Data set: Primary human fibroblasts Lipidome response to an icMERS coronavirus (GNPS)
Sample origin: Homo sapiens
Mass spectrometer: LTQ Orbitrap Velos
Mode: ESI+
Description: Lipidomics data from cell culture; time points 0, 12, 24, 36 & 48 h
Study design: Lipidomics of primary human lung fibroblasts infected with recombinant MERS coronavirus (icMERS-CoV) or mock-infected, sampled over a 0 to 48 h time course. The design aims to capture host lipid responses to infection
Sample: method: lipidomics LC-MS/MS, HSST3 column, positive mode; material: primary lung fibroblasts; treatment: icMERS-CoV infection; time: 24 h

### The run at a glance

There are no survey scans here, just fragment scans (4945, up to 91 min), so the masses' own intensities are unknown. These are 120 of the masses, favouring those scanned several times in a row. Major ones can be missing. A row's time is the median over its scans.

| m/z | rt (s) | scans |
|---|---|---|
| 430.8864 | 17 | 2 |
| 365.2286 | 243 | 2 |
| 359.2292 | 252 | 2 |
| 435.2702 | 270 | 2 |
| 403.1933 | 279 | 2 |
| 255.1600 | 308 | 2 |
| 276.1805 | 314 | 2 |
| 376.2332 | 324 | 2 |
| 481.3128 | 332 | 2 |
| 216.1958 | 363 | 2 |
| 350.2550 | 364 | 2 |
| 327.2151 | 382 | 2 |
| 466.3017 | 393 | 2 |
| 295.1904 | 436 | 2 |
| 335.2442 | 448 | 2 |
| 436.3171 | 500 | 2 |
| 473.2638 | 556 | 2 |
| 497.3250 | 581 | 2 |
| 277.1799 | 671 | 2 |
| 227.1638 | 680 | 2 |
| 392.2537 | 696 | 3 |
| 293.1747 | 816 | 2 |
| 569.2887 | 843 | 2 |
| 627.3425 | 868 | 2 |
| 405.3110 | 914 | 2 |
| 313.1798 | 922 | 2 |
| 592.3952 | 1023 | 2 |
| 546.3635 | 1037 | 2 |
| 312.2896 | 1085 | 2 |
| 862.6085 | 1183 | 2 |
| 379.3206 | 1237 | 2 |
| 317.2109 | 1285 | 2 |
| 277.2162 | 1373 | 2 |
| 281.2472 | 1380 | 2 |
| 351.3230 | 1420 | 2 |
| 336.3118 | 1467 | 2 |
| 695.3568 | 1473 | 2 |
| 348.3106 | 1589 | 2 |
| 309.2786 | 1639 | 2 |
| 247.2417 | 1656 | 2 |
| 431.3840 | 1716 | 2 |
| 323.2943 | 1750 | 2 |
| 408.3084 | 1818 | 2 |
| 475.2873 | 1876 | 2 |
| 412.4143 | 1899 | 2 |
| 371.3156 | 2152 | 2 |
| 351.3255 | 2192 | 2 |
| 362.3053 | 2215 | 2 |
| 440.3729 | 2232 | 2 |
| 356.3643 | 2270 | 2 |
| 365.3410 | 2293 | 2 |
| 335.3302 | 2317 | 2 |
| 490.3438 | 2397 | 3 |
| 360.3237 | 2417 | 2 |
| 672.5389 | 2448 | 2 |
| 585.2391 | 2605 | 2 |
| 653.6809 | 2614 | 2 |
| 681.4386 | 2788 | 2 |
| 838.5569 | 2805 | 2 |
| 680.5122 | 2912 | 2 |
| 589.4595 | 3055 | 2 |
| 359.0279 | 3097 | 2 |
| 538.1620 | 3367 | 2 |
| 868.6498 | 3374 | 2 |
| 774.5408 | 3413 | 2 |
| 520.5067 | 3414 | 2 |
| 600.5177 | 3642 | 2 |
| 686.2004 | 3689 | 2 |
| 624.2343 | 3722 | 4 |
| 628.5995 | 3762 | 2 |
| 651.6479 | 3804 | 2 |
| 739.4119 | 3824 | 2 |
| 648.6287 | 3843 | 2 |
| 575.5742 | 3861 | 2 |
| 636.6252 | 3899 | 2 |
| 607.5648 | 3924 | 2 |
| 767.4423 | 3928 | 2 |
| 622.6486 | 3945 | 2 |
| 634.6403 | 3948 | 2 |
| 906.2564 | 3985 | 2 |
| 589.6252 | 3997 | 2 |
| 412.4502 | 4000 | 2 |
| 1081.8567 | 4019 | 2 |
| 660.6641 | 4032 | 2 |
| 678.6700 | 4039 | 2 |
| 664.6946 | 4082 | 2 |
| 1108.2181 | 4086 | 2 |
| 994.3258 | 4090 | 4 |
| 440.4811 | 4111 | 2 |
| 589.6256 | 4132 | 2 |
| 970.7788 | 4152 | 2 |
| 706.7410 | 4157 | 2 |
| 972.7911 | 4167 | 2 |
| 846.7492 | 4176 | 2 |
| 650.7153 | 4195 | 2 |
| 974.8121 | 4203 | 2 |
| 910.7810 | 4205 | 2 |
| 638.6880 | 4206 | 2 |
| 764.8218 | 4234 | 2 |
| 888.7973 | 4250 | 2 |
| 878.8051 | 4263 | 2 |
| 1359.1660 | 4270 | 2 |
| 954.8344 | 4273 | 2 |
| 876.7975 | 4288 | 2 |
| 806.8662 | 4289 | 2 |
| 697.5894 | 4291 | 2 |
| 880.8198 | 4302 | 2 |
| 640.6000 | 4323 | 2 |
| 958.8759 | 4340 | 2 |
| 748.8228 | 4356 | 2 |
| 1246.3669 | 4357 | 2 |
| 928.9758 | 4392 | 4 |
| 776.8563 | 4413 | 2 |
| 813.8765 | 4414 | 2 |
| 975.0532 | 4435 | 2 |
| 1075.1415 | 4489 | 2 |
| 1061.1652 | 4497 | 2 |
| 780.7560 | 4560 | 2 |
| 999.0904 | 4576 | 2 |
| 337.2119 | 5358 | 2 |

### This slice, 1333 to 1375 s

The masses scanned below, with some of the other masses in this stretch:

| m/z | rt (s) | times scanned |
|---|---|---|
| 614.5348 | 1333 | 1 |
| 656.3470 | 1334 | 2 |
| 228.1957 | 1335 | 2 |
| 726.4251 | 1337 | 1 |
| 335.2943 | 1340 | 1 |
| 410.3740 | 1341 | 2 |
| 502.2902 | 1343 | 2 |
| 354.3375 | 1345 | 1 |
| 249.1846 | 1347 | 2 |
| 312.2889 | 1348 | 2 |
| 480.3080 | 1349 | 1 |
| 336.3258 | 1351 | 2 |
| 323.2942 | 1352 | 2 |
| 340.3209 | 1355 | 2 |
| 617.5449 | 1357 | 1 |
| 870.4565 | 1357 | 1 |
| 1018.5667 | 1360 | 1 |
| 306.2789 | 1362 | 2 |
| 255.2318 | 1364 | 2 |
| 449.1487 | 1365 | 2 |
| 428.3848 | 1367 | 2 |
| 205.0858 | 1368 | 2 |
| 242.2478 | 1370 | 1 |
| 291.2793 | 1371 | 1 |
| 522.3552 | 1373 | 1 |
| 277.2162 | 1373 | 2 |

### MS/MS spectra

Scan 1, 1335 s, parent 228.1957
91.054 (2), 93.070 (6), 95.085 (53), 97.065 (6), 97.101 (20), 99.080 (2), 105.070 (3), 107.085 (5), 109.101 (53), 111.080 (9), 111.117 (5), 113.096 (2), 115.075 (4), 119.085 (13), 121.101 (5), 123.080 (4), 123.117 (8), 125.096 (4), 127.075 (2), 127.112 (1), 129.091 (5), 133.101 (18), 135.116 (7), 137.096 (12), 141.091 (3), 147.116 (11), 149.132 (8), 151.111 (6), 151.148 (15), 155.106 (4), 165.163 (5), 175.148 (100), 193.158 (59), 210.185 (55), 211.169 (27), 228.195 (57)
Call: Ion formula C13H26NO2+; adduct and structure open. Likely class: Fatty Acyls.

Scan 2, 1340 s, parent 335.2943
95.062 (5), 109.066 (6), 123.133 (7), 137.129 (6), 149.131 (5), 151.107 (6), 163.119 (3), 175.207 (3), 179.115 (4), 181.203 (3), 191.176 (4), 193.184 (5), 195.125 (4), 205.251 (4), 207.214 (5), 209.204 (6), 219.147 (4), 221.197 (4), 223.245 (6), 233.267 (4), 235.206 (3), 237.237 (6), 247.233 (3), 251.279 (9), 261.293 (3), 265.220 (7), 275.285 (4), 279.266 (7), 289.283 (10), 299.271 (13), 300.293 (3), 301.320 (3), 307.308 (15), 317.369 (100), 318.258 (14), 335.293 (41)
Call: Best ion formula, uncertain: C22H39O2+. A better scan would help confirm this. Some main peaks are unassigned, so the spectrum may be mixed.

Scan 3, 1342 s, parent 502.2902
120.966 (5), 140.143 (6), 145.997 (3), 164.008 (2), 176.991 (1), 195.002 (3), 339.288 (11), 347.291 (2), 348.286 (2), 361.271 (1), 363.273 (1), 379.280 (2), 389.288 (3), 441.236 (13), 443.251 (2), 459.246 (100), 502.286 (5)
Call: Lipid LPE 18:1 (C23H46NO7P, [M+Na]+), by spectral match. (lysophosphatidylethanolamine)

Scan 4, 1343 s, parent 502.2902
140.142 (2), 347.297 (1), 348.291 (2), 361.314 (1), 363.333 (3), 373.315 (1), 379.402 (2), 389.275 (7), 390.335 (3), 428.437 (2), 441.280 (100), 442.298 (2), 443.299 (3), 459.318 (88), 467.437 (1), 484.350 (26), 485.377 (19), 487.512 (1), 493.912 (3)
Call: Ion formula C23H46NNaO7P+; adduct and structure open. A better scan would help confirm this.

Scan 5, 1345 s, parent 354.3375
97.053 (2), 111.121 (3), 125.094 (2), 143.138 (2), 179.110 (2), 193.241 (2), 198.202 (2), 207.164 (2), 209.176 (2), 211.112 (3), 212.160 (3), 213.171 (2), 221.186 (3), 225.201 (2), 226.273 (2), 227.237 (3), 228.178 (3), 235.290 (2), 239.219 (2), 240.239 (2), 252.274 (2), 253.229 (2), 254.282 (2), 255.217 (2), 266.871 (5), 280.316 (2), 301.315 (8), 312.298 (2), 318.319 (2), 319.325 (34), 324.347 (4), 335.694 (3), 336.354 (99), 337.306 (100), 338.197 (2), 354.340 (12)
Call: Best ion formula, uncertain: C22H44NO2+.

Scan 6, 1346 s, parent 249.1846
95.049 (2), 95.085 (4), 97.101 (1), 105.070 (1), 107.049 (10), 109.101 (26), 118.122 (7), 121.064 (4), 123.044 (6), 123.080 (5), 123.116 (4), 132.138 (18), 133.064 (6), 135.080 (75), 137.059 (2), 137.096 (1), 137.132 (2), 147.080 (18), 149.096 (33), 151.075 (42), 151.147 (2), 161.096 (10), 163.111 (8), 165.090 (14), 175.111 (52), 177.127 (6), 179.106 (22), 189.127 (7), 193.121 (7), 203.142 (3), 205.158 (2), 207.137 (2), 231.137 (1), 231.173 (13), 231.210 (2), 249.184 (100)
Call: C16H25O2+; most likely C16H24O2 as [M+H]+. No structure assigned.

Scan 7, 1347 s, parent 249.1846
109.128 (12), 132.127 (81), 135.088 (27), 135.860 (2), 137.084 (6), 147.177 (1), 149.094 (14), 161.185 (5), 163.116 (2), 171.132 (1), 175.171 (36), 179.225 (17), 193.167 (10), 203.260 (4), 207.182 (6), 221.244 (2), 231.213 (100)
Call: Ion formula C16H25O2+; adduct and structure open. A better scan would help confirm this. Some main peaks are unassigned, so the spectrum may be mixed.

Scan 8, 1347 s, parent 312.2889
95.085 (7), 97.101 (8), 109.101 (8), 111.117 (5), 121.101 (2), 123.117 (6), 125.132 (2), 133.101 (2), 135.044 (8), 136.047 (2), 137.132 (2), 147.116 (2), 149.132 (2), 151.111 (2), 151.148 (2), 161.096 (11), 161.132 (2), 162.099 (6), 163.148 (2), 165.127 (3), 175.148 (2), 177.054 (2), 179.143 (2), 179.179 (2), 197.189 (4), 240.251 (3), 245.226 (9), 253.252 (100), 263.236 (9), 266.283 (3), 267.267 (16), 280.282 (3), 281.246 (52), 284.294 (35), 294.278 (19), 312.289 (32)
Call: C19H38NO2+; most likely C19H37NO2 as [M+H]+. No structure assigned.

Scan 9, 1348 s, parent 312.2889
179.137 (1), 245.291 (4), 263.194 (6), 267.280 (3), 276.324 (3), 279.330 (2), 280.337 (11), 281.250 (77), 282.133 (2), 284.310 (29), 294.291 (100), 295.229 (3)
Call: Ion formula C19H38NO2+; adduct and structure open. Some main peaks are unassigned, so the spectrum may be mixed.

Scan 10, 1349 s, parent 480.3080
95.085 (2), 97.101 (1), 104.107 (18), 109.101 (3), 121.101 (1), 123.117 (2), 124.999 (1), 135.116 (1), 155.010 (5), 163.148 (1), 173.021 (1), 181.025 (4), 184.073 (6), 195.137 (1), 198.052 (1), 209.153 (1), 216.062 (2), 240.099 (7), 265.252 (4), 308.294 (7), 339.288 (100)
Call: Ion formula C23H47NO7P+; adduct and structure open. Likely class: Glycerophospholipids.

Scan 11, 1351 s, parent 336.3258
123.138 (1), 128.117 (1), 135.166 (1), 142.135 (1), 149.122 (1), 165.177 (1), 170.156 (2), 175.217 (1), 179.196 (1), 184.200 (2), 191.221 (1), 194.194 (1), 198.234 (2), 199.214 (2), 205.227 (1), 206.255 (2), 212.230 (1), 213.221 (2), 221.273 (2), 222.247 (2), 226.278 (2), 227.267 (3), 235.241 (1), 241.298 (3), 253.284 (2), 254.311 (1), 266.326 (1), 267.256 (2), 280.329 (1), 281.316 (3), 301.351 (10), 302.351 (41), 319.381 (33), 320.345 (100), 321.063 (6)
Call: Ion formula C22H42NO+; adduct and structure open. A better scan would help confirm this. Some main peaks are unassigned, so the spectrum may be mixed.

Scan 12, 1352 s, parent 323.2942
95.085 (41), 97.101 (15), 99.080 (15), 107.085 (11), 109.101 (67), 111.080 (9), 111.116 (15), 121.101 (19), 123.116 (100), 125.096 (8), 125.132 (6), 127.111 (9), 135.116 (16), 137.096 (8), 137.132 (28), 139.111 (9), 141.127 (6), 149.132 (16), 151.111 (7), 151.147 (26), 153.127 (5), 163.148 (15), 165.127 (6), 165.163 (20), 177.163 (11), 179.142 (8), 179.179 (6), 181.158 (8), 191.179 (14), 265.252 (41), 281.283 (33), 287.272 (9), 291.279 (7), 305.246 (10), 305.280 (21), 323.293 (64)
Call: Best ion formula, uncertain: C21H39O2+.

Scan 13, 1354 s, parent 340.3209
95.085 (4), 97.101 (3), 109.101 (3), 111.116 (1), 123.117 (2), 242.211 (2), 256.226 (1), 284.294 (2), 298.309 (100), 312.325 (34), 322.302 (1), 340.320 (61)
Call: Ion formula C21H42NO2+; adduct and structure open.

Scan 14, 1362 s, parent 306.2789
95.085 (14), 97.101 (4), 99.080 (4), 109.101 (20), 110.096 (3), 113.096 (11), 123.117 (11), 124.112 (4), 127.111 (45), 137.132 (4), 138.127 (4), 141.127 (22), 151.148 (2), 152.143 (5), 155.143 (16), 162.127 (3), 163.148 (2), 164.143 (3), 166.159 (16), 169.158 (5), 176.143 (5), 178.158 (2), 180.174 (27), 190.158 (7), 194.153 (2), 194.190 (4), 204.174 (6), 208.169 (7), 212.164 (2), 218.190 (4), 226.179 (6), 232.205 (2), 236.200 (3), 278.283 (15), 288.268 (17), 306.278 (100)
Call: Ion formula C20H36NO+; adduct and structure open.

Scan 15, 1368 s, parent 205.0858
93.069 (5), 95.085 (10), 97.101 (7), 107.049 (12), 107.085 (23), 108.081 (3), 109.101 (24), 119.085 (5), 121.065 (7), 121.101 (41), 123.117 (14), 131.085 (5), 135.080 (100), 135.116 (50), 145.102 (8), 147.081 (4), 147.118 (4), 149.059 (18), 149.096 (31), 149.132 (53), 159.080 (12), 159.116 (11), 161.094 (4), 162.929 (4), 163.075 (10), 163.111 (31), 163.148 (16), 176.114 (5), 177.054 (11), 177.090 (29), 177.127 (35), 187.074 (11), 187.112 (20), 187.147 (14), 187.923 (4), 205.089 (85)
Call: Ion formula C12H13O3+; adduct and structure open.

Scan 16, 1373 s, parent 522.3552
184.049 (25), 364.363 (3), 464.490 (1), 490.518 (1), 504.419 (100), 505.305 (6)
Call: Ion formula C26H53NO7P+; adduct and structure open. A better scan would help confirm this. Some main peaks are unassigned, so the spectrum may be mixed.

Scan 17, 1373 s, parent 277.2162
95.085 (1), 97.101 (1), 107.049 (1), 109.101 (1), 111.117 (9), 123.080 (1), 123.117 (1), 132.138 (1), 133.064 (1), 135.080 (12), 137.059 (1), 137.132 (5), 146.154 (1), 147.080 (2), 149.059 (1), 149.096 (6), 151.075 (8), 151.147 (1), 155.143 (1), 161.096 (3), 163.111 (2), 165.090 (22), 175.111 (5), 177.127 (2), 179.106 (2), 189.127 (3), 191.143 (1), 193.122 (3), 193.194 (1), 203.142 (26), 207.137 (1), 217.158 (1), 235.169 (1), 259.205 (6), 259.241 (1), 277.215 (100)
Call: C18H29O2+; most likely C18H28O2 as [M+H]+. No structure assigned.

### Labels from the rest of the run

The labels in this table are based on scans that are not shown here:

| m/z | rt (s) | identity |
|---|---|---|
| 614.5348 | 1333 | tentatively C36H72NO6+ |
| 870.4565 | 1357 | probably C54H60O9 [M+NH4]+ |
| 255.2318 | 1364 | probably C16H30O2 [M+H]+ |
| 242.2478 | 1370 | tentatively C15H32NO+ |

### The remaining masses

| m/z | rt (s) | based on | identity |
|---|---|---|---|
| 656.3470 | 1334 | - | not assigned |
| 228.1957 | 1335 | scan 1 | C13H26NO2+ |
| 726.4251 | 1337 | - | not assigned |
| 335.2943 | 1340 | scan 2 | tentatively C22H39O2+ (the spectrum may be mixed) |
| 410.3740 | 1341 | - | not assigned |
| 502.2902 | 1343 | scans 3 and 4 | putatively LPE 18:1, C23H46NO7P [M+Na]+ |
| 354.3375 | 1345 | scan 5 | tentatively C22H44NO2+ |
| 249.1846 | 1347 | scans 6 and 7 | probably C16H24O2 [M+H]+ |
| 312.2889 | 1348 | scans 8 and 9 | probably C19H37NO2 [M+H]+ |
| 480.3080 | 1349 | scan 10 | C23H47NO7P+ |
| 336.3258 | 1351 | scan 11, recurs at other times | probably C22H42NO+ (the spectrum may be mixed) (perhaps background, or a peak's tail) |
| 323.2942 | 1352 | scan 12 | tentatively C21H39O2+ |
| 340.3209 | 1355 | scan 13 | C21H42NO2+ |
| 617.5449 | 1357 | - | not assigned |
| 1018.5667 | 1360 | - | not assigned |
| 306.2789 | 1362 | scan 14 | C20H36NO+ |
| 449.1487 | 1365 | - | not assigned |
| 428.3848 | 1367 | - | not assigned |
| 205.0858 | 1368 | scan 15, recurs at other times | C12H13O3+ (perhaps background, or a peak's tail) |
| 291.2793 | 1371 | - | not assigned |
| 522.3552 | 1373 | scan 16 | probably C26H53NO7P+ (the spectrum may be mixed) |
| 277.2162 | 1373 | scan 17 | probably C18H28O2 [M+H]+ |